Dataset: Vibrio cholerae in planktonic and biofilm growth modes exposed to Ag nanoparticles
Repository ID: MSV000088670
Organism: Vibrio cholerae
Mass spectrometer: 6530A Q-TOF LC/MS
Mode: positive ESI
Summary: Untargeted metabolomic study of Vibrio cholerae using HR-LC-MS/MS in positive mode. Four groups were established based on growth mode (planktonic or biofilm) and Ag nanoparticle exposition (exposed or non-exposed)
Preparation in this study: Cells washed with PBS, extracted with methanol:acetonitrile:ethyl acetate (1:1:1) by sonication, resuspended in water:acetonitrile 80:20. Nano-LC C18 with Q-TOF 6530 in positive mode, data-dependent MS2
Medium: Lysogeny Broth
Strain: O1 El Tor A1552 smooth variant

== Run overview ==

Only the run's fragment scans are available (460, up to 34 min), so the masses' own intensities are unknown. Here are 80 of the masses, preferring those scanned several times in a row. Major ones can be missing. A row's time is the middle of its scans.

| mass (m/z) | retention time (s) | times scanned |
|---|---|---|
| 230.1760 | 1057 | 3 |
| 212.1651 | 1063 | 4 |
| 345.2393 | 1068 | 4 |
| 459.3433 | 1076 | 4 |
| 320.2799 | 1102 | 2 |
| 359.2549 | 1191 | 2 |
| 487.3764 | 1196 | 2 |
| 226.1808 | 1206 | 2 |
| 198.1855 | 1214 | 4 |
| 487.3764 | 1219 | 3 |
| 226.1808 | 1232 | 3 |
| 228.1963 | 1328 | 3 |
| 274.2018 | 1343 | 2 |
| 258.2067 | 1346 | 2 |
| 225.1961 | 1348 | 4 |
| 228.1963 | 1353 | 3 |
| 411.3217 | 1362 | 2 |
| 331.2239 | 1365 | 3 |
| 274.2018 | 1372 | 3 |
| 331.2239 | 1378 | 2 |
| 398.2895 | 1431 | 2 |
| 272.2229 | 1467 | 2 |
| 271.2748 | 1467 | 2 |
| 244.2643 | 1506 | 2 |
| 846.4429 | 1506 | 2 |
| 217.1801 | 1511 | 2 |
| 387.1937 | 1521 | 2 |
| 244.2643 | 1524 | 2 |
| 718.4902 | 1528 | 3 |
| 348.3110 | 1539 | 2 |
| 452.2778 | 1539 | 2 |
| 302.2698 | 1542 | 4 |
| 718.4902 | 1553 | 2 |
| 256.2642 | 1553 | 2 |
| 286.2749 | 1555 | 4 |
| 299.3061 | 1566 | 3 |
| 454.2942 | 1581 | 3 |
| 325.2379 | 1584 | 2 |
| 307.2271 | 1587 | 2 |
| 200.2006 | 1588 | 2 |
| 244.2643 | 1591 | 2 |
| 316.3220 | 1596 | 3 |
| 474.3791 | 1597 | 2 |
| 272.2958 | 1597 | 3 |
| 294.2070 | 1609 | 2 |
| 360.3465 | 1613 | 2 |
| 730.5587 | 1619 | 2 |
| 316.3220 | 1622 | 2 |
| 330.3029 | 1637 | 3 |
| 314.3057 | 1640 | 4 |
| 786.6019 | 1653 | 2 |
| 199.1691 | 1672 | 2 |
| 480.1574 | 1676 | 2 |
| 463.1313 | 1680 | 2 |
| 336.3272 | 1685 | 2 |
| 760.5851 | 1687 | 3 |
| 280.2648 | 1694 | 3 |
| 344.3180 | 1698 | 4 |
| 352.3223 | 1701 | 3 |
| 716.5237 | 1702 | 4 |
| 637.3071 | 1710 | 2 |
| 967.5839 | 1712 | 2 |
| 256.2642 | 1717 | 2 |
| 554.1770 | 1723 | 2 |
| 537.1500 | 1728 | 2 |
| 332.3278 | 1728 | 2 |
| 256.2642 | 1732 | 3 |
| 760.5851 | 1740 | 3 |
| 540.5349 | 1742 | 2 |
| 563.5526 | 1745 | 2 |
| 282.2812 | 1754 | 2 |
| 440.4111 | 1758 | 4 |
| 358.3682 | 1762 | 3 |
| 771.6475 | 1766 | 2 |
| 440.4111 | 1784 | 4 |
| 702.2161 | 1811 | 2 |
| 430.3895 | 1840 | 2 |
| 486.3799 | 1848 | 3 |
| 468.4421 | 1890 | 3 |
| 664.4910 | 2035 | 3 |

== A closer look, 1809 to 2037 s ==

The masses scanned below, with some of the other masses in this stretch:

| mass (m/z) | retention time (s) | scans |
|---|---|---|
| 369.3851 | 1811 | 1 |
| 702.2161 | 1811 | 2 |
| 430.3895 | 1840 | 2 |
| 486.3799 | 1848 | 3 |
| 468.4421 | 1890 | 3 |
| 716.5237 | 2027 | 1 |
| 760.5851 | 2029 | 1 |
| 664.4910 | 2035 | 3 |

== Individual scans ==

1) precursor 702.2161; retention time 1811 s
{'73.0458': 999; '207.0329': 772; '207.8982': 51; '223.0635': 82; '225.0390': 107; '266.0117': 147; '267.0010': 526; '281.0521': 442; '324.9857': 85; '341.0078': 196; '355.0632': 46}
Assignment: Reads as siloxane background ion.

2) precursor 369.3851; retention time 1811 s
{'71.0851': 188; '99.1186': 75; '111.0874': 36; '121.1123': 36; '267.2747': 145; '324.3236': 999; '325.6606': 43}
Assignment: Likely formula C23H48N2O ([M+H]+, ion C23H49N2O+).
Ranked candidates for C23H48N2O [M+H]+: Stearamidopropyl dimethylamine, CCCCCCCCCCCCCCCCCC(=O)NCCCN(C)C: 47% | N-[3-(dimethylamino)propyl]-16-methylheptadecanamide, CC(C)CCCCCCCCCCCCCCC(=O)NCCCN(C)C: 14% | N-[1-(dimethylamino)propan-2-yl]octadecanamide, CCCCCCCCCCCCCCCCCC(=O)NC(C)CN(C)C: 6% | not listed: 33%
Peak assignments: m/z 71.0851 C5H11+ | m/z 324.3236 C21H42NO+ loss of C2H7N

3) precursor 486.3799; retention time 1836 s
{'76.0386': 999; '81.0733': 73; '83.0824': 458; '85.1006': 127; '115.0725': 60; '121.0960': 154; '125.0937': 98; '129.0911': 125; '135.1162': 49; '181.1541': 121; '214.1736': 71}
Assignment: Best ion formula, uncertain: C27H52NO6+.
Peak assignments: m/z 76.0386 C2H6NO2+ | m/z 85.1006 C6H13+ | m/z 129.0911 C7H13O2+ | m/z 135.1162 C10H15+

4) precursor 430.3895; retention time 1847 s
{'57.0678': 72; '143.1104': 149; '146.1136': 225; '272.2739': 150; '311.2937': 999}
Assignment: Best ion formula, uncertain: C25H52NO4+.
Peak assignments: m/z 311.2937 C20H39O2+ loss of C5H13NO2

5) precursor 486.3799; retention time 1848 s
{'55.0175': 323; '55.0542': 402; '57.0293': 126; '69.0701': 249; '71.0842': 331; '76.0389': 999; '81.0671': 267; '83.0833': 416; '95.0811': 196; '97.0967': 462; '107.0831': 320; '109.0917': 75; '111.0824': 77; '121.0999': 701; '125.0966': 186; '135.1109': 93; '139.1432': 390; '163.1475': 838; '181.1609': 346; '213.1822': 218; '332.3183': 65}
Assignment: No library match. No confident formula. Fragments with one fitting formula: 163.1475 C12H19+, 125.0966 C8H13O+, 76.0389 C2H6NO2+, 71.0842 C5H11+, 69.0701 C5H9+, 55.0542 C4H7+, 55.0175 C3H3O+.

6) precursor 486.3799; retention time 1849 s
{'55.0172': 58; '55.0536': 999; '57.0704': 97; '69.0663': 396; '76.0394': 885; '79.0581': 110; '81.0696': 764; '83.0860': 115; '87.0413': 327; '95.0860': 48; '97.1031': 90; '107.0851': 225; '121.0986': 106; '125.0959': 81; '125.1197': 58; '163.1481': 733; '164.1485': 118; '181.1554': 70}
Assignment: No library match. No confident formula. Fragments with one fitting formula: 163.1481 C12H19+, 107.0851 C8H11+, 83.0860 C6H11+, 81.0696 C6H9+, 76.0394 C2H6NO2+, 57.0704 C4H9+, 55.0536 C4H7+, 55.0172 C3H3O+.

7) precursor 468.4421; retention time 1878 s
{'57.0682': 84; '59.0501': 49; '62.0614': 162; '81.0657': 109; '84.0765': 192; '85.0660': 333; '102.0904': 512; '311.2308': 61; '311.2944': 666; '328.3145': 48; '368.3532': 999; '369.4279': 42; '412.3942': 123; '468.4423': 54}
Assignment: [M+H]+ of C29H57NO3; probably CCCCCCCCCCCCCCCCCC(=O)OCCN1C(C)(C)CC(O)CC1(C)C or a near isomer. Class: Fatty Acyls.
Peak assignments: m/z 59.0501 C3H7O+ | m/z 102.0904 C5H12NO+ | m/z 311.2944 C20H39O2+ loss of C9H19NO | m/z 368.3532 C23H46NO2+ loss of C6H12O | m/z 468.4423 precursor

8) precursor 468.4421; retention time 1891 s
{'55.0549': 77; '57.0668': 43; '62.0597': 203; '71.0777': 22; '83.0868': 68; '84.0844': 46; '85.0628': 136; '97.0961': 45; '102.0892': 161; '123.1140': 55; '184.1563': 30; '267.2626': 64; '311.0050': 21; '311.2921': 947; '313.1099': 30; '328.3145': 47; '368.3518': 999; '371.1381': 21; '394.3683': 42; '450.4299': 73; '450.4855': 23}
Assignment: [M+H]+ of C29H57NO3; probably CCCCCCCCCCCCCCCCCC(=O)OCCN1C(C)(C)CC(O)CC1(C)C or a near isomer.
Peak assignments: m/z 55.0549 C4H7+ | m/z 62.0597 C2H8NO+ | m/z 311.2921 C20H39O2+ loss of C9H19NO | m/z 368.3518 C23H46NO2+ loss of C6H12O | m/z 394.3683 C25H48NO2+ loss of C4H10O | m/z 450.4299 C29H56NO2+ loss of H2O

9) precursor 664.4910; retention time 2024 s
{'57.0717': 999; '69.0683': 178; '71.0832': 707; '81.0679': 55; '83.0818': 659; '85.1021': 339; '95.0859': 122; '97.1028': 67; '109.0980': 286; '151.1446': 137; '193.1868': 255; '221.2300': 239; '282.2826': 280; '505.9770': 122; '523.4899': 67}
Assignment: Ion formula C35H71NO8P+; adduct and structure open. A better scan would help confirm this. Much of the strong signal is not assigned to this ion.

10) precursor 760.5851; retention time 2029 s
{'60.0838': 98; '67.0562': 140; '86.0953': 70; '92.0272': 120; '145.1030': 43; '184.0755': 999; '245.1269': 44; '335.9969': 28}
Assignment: Likely the lipid PC 34:1 (C42H82NO8P, [M+H]+).
Peak assignments: m/z 86.0953 C5H12N+ | m/z 184.0755 C12H10NO+

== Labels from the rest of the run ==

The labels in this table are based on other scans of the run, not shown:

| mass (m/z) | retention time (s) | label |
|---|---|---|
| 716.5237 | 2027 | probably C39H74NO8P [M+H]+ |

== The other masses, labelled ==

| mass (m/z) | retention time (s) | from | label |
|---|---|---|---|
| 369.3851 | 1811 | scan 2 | probably C23H48N2O [M+H]+ |
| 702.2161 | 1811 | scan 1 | probably a siloxane background ion |
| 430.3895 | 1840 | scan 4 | tentatively C25H52NO4+ |
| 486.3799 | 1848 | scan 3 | tentatively C27H52NO6+ |
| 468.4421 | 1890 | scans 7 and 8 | likely CCCCCCCCCCCCCCCCCC(=O)OCCN1C(C)(C)CC(O)CC1(C)C or an isomer, C29H57NO3 [M+H]+, usually a lab contaminant |
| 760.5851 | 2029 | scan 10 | likely PC 34:1, C42H82NO8P [M+H]+ |
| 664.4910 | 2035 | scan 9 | probably C35H71NO8P+ (the spectrum may be mixed) |